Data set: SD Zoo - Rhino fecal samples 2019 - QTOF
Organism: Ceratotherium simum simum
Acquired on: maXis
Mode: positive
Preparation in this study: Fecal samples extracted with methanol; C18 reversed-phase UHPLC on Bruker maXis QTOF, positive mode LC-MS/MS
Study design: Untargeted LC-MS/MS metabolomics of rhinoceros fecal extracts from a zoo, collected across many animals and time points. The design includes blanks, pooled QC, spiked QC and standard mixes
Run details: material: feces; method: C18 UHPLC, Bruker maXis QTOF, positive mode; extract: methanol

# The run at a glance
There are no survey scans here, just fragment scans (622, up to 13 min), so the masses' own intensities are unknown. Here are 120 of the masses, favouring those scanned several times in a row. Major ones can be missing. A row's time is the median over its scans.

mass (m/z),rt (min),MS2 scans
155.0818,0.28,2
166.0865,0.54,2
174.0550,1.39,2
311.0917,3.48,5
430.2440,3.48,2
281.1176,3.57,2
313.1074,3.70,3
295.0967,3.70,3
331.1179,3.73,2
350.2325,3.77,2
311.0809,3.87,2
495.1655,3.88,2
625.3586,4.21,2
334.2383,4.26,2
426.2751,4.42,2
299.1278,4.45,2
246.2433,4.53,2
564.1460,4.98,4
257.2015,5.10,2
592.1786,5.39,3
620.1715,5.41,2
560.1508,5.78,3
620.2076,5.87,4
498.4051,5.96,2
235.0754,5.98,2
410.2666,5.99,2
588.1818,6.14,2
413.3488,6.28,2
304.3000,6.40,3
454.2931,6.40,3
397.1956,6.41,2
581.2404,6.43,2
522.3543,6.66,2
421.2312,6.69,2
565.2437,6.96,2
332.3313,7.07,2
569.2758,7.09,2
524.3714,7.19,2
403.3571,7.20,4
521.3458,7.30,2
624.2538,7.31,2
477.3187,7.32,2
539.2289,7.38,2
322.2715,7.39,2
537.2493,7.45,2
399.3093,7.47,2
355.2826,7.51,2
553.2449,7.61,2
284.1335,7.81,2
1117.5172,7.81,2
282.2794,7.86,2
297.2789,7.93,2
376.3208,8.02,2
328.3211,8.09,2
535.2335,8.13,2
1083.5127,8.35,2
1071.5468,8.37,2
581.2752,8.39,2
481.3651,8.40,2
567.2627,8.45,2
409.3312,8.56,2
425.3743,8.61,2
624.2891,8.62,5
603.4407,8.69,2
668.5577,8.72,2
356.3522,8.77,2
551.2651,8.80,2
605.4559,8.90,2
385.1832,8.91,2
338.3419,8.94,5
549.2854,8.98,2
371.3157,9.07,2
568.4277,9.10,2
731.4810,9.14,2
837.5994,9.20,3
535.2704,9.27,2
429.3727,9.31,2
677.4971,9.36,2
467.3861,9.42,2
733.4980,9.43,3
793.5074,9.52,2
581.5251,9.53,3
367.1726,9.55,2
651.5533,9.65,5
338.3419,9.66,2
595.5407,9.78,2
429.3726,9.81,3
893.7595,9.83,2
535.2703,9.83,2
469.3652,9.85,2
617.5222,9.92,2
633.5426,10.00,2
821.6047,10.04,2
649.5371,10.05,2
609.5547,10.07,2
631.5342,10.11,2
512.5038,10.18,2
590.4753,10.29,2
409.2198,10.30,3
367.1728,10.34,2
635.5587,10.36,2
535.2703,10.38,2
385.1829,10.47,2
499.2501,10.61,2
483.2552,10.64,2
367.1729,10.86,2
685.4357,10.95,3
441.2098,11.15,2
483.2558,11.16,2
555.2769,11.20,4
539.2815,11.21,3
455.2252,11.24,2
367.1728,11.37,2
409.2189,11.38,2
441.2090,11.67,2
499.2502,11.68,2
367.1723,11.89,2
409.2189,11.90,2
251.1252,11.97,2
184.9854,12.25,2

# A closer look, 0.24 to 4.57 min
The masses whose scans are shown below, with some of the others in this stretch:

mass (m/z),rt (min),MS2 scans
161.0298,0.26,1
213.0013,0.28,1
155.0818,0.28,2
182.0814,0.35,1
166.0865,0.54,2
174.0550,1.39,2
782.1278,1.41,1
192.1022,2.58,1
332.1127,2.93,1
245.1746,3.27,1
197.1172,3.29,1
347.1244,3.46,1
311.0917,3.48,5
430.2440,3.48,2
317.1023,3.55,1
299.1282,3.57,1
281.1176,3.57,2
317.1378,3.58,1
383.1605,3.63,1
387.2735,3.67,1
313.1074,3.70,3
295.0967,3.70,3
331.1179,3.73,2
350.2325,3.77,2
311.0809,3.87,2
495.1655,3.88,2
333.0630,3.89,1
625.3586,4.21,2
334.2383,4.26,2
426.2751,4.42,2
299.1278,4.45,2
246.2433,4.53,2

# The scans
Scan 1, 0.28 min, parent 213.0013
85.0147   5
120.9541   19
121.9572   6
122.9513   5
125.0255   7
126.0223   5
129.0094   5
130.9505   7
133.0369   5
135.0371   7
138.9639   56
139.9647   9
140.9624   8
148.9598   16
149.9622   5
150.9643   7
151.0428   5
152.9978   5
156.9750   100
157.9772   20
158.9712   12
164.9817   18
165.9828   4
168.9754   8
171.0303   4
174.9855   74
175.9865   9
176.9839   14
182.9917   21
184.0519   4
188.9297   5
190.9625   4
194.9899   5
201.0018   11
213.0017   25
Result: Reads as inorganic or metal-containing ion. Estimated probability 0.80.

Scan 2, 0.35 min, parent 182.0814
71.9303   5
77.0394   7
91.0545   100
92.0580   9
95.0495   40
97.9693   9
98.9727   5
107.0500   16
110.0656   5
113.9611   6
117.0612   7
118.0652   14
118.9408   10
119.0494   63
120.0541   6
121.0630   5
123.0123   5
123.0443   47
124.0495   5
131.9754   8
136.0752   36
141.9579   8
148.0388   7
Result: Tentative: Tyrosine (C9H11NO3, [M+H]+), NC(Cc1ccc(O)cc1)C(=O)O, or a close isomer. (Organic acids and derivatives > Carboxylic acids and derivatives).
Annotated peaks:
  77.0394 = C6H5+ loss of C3H7NO3
  91.0545 = C7H7+ loss of C2H5NO3
  95.0495 = C6H7O+ loss of C3H5NO2
  107.0500 = C7H7O+ loss of C2H5NO2
  119.0494 = C8H7O+ loss of CH5NO2
  136.0752 = C8H10NO+ loss of CH2O2

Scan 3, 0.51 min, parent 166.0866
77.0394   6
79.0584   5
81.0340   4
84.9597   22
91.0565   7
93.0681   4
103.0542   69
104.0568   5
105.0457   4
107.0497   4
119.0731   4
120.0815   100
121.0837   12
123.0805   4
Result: [M+H]+, C9H11NO2, c1(CC(N)C(=O)O)ccccc1, Phenylalanine [level 2]. Belongs to Organic acids and derivatives > Carboxylic acids and derivatives.
Annotated peaks:
  103.0542 = C8H7+ loss of CH5NO2
  107.0497 = C7H7O+ loss of C2H5NO
  120.0815 = C8H10N+ phenylalanine immonium

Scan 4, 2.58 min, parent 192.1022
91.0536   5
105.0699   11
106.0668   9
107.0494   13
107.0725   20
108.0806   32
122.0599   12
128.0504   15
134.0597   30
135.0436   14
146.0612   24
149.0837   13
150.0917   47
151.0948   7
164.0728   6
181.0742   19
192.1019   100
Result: Ion formula C11H14NO2+; adduct and structure open. Estimated probability 1.00. Likely class: Pyridines and derivatives.
Annotated peaks:
  91.0536 = C7H7+ loss of C4H7NO2
  105.0699 = C8H9+ loss of C3H5NO2
  107.0494 = C7H7O+ loss of C4H7NO
  107.0725 = C7H9N+•
  108.0806 = C7H10N+ loss of C4H4O2
  122.0599 = C7H8NO+ loss of C4H6O
  128.0504 = C9H6N+
  134.0597 = C8H8NO+ loss of C3H6O
  135.0436 = C8H7O2+ loss of C3H7N
  146.0612 = C9H8NO+ loss of C2H6O
  149.0837 = C9H11NO+•
  150.0917 = C9H12NO+ loss of C2H2O
  192.1019 = precursor

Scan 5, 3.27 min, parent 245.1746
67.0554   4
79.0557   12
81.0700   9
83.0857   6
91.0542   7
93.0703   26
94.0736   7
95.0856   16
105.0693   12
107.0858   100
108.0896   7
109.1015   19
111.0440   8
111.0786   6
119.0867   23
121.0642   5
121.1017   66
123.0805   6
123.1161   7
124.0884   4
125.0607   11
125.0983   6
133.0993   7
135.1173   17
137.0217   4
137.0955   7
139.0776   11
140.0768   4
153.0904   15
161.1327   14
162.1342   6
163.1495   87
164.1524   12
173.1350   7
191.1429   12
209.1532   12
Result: Ion C13H25O4+, likely [M+H]+ of C13H24O4; structure open. Estimated probability 0.95. Likely class: Prenol lipids.
Annotated peaks:
  81.0700 = C6H9+ loss of C7H16O4
  83.0857 = C6H11+ loss of C7H14O4
  91.0542 = C7H7+
  93.0703 = C7H9+
  95.0856 = C7H11+ loss of C6H14O4
  105.0693 = C8H9+
  107.0858 = C8H11+
  109.1015 = C8H13+ loss of C5H12O4
  111.0440 = C6H7O2+
  121.0642 = C8H9O+
  121.1017 = C9H13+
  123.0805 = C8H11O+
  123.1161 = C9H15+ loss of C4H10O4
  125.0607 = C7H9O2+
  135.1173 = C10H15+
  161.1327 = C12H17+
  191.1429 = C13H19O+ loss of 3 H2O
  209.1532 = C13H21O2+ loss of 2 H2O

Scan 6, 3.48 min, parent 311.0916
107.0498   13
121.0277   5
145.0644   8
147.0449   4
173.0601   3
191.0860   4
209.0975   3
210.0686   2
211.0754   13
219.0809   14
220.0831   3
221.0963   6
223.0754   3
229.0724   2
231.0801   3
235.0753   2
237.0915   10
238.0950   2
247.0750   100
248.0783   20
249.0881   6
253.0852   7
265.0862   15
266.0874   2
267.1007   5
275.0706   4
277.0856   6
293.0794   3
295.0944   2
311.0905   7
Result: Ion C18H15O5+, likely [M+H]+ of C18H14O5; structure open. Estimated probability 0.88.
Annotated peaks:
  107.0498 = C7H7O+
  121.0277 = C7H5O2+ loss of C11H10O3
  145.0644 = C10H9O+ loss of C8H6O4
  147.0449 = C9H7O2+ loss of C9H8O3
  191.0860 = C15H11+ loss of C3H4O5
  211.0754 = C14H11O2+ loss of C4H4O3
  219.0809 = C16H11O+ loss of C2H4O4
  221.0963 = C16H13O+ loss of C2H2O4
  237.0915 = C16H13O2+ loss of C2H2O3
  247.0750 = C17H11O2+ loss of CH2O2 + H2O
  253.0852 = C16H13O3+ loss of C2H2O2
  265.0862 = C17H13O3+ loss of CH2O2
  267.1007 = C17H15O3+ loss of CO2
  275.0706 = C18H11O3+ loss of 2 H2O
  311.0905 = precursor

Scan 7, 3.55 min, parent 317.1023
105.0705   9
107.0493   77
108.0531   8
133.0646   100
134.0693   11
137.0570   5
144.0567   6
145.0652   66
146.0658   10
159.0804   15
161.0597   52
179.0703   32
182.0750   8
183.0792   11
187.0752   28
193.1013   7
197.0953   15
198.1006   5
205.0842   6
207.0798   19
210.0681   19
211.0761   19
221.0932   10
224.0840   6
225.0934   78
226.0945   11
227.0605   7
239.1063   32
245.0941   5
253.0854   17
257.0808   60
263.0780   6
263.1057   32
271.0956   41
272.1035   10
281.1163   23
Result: Ion C17H17O6+, likely [M+H]+ of C17H16O6; structure open. Estimated probability 0.82.
Annotated peaks:
  105.0705 = C8H9+
  107.0493 = C7H7O+
  133.0646 = C9H9O+ loss of C8H8O5
  145.0652 = C10H9O+ loss of C7H8O5
  159.0804 = C11H11O+ loss of C6H6O5
  161.0597 = C10H9O2+ loss of C7H8O4
  179.0703 = C10H11O3+ loss of C7H6O3
  187.0752 = C12H11O2+ loss of C5H6O4
  193.1013 = C15H13+ loss of C2H4O6
  207.0798 = C15H11O+ loss of C2H6O5
  210.0681 = C14H10O2+•
  211.0761 = C14H11O2+ loss of C3H6O4
  239.1063 = C16H15O2+ loss of CH2O4
  253.0854 = C16H13O3+ loss of CH2O2 + H2O
  257.0808 = C15H13O4+ loss of C2H4O2
  271.0956 = C16H15O4+ loss of CH2O2

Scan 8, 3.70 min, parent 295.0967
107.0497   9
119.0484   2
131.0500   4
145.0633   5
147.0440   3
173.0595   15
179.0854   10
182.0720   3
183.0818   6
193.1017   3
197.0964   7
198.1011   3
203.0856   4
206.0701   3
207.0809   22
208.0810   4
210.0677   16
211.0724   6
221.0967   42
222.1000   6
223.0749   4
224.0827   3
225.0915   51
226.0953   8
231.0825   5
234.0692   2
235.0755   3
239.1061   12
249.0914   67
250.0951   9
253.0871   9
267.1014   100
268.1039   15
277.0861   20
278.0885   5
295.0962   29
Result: Ion formula C18H15O4+; adduct and structure open. Estimated probability 1.00.
Annotated peaks:
  107.0497 = C7H7O+ loss of C11H8O3
  173.0595 = C11H9O2+ loss of C7H6O2
  179.0854 = C14H11+ loss of C4H4O4
  197.0964 = C14H13O+ loss of C4H2O3
  203.0856 = C16H11+ loss of C2H4O4
  207.0809 = C15H11O+ loss of C3H4O3
  210.0677 = C14H10O2+•
  221.0967 = C16H13O+ loss of C2H2O3
  225.0915 = C15H13O2+ loss of C3H2O2
  239.1061 = C16H15O2+ loss of C2O2
  249.0914 = C17H13O2+ loss of CH2O2
  253.0871 = C16H13O3+ loss of C2H2O
  267.1014 = C17H15O3+ loss of CO
  277.0861 = C18H13O3+ loss of H2O
  295.0962 = precursor

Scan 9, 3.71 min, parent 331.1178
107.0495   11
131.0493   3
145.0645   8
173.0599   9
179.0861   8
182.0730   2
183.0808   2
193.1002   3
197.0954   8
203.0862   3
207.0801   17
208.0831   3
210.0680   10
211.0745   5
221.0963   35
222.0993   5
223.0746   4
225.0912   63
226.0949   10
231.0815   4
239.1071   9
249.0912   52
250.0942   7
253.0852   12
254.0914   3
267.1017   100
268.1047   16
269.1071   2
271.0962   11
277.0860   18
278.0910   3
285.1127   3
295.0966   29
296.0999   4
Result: Ion C18H19O6+, likely [M+H]+ of C18H18O6; structure open. Estimated probability 1.00.
Annotated peaks:
  107.0495 = C7H7O+
  145.0645 = C10H9O+ loss of C8H10O5
  173.0599 = C11H9O2+ loss of C7H10O4
  179.0861 = C14H11+ loss of C4H8O6
  197.0954 = C14H13O+ loss of C4H6O5
  207.0801 = C15H11O+ loss of C3H8O5
  221.0963 = C16H13O+ loss of C2H6O5
  223.0746 = C15H11O2+ loss of C3H8O4
  225.0912 = C15H13O2+ loss of C3H6O4
  239.1071 = C16H15O2+ loss of C2H4O4
  249.0912 = C17H13O2+
  253.0852 = C16H13O3+ loss of C2H6O3
  267.1017 = C17H15O3+ loss of CH2O2 + H2O
  271.0962 = C16H15O4+ loss of C2H4O2
  277.0860 = C18H13O3+ loss of 3 H2O
  295.0966 = C18H15O4+ loss of 2 H2O

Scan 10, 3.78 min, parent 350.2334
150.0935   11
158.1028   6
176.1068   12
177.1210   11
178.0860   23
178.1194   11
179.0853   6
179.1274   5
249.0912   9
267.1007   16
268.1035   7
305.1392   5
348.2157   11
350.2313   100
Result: Tentative composition C20H32NO4+.

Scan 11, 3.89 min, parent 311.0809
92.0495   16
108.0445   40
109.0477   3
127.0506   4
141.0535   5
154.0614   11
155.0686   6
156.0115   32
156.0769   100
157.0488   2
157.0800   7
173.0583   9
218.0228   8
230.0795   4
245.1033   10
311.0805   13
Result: [M+H]+ of C12H14N4O4S, probably Sulfadimethoxine, COc1cc(NS(=O)(=O)c2ccc(N)cc2)nc(OC)n1. Estimated probability 0.79. Likely class: Benzene and substituted derivatives.
Chance of each structure for C12H14N4O4S [M+H]+:
  79% Sulfadimethoxine, COc1cc(NS(=O)(=O)c2ccc(N)cc2)nc(OC)n1
  9% sulphamoprine, COc1cc(OC)nc(NS(=O)(=O)c2ccc(N)cc2)n1
  5% Sulfadoxine, COc1ncnc(NS(=O)(=O)c2ccc(N)cc2)c1OC
  7% none of these
Annotated peaks:
  92.0495 = C6H6N+ (*c1ccc(N)cc1)
  108.0445 = C6H6NO+
  127.0506 = C5H7N2O2+ loss of C7H8N2O2S
  154.0614 = C6H8N3O2+ (*Nc1cc(OC)nc(OC)n1)
  156.0115 = C6H6NO2S+ (*S(=O)(=O)c1ccc(N)cc1)
  156.0769 = C6H10N3O2+ (*Nc1cc(OC)nc(OC)n1)
  218.0228 = C6H8N3O4S+ (*S(=O)(=O)Nc1cc(OC)nc(OC)n1)
  245.1033 = C12H13N4O2+ loss of H2O2S
  311.0805 = precursor

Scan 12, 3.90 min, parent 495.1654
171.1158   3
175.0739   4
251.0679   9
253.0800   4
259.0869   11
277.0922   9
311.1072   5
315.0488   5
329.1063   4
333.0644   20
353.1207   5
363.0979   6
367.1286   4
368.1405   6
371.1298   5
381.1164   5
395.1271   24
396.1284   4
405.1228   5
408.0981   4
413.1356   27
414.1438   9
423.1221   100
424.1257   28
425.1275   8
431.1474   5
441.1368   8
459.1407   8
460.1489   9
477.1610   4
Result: Tentative composition C27H27O9+. Another ion of the same compound would help confirm this. Estimated probability 0.78.
Annotated peaks:
  277.0922 = C11H17O8+
  311.1072 = C22H15O2+ loss of C5H12O7
  315.0488 = C16H11O7+ loss of C11H16O2
  371.1298 = C24H19O4+ loss of C3H8O5
  395.1271 = C26H19O4+
  423.1221 = C27H19O5+
  431.1474 = C26H23O6+ loss of CH2O2 + H2O

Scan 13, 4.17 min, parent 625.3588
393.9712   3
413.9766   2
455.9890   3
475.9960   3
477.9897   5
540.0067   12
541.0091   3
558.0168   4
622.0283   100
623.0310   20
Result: Ion formula C34H49N4O7+; adduct and structure open. A better scan would help confirm this. Much of the strong signal is not assigned to this ion.

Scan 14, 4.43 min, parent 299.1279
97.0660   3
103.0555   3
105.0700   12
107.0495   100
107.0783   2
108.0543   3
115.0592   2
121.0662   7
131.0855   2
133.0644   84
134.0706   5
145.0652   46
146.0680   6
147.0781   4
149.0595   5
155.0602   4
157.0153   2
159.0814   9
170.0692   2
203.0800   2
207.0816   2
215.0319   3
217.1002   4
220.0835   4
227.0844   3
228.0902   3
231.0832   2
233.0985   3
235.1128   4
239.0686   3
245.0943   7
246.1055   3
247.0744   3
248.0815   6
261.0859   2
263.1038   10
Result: Tentative: Enterolactone (C18H18O4, [M+H]+), O=C1OCC(Cc2cccc(O)c2)C1Cc1cccc(O)c1, or a close isomer. Compound class: Furanoid lignans.
Annotated peaks:
  105.0700 = C8H9+ loss of C10H10O4
  107.0495 = C7H7O+ loss of C11H12O3
  133.0644 = C9H9O+ loss of C9H10O3
  145.0652 = C10H9O+ loss of C8H10O3
  149.0595 = C9H9O2+ loss of C9H10O2
  159.0814 = C11H11O+ loss of C7H8O3
  235.1128 = C17H15O+ loss of CH2O2 + H2O

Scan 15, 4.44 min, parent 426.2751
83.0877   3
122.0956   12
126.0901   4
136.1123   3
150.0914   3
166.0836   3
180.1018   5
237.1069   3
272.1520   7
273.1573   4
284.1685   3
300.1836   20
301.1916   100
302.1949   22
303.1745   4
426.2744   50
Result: Tentative composition C25H36N3O3+. Estimated probability 0.69.
Annotated peaks:
  180.1018 = C10H14NO2+
  300.1836 = C18H24N2O2+•
  301.1916 = C18H25N2O2+ loss of C7H11NO
  303.1745 = C22H23O+
  426.2744 = precursor

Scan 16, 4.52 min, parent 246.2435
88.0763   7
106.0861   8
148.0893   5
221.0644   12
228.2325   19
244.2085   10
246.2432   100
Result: Ion formula C14H32NO2+; adduct and structure open. Estimated probability 0.96.
Annotated peaks:
  88.0763 = C4H10NO+ loss of C10H22O
  106.0861 = C4H12NO2+ loss of C10H20
  228.2325 = C14H30NO+ loss of H2O
  246.2432 = precursor

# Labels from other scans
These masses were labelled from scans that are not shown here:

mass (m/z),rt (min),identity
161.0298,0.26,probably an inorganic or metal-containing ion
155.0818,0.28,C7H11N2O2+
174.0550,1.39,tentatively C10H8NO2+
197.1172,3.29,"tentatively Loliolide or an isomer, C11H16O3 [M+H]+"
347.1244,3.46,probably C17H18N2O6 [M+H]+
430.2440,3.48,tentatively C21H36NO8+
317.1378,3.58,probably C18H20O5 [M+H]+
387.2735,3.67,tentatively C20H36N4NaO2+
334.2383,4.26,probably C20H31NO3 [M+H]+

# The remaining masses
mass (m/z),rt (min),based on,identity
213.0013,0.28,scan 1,probably an inorganic or metal-containing ion
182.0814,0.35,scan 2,"tentatively Tyrosine or an isomer, C9H11NO3 [M+H]+"
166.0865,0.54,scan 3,"putatively Phenylalanine, C9H11NO2 [M+H]+"
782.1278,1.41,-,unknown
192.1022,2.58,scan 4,C11H14NO2+
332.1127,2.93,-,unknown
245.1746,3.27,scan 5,probably C13H24O4 [M+H]+
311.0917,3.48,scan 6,probably C18H14O5 [M+H]+
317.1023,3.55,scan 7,probably C17H16O6 [M+H]+
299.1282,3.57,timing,probably [M+H-H2O]+ of the molecule that gives 317.1378 (C18H20O5)
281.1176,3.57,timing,probably [M+H-2H2O]+ of the molecule that gives 317.1378 (C18H20O5)
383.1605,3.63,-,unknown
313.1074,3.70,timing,probably [M+H-H2O]+ of the molecule that gives 331.1179 (C18H18O6)
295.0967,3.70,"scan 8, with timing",probably [M+H-2H2O]+ of the molecule that gives 331.1179 (C18H18O6)
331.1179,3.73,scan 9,probably C18H18O6 [M+H]+
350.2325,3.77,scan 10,tentatively C20H32NO4+
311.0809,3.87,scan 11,"likely Sulfadimethoxine, C12H14N4O4S [M+H]+, often an added standard"
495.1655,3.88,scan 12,tentatively C27H27O9+
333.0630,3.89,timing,"probably [M+Na]+ of the molecule that gives 311.0809 (likely Sulfadimethoxine), often an added standard"
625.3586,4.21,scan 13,probably C34H49N4O7+ (the spectrum may be mixed)
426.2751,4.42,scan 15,tentatively C25H36N3O3+
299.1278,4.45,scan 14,"tentatively Enterolactone or an isomer, C18H18O4 [M+H]+"
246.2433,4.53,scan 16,C14H32NO2+

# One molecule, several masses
- At 3.58 min, 3 masses probably come from one molecule, C18H20O5: 317.1378 [M+H]+, 299.1282 [M+H-H2O]+ and 281.1176 [M+H-2H2O]+.
- At 3.73 min, 3 masses probably come from one molecule, C18H18O6: 331.1179 [M+H]+, 313.1074 [M+H-H2O]+ and 295.0967 [M+H-2H2O]+.
- At 3.87 min, 2 masses probably come from one molecule, likely Sulfadimethoxine (C12H14N4O4S), often an added standard: 311.0809 [M+H]+ and 333.0630 [M+Na]+.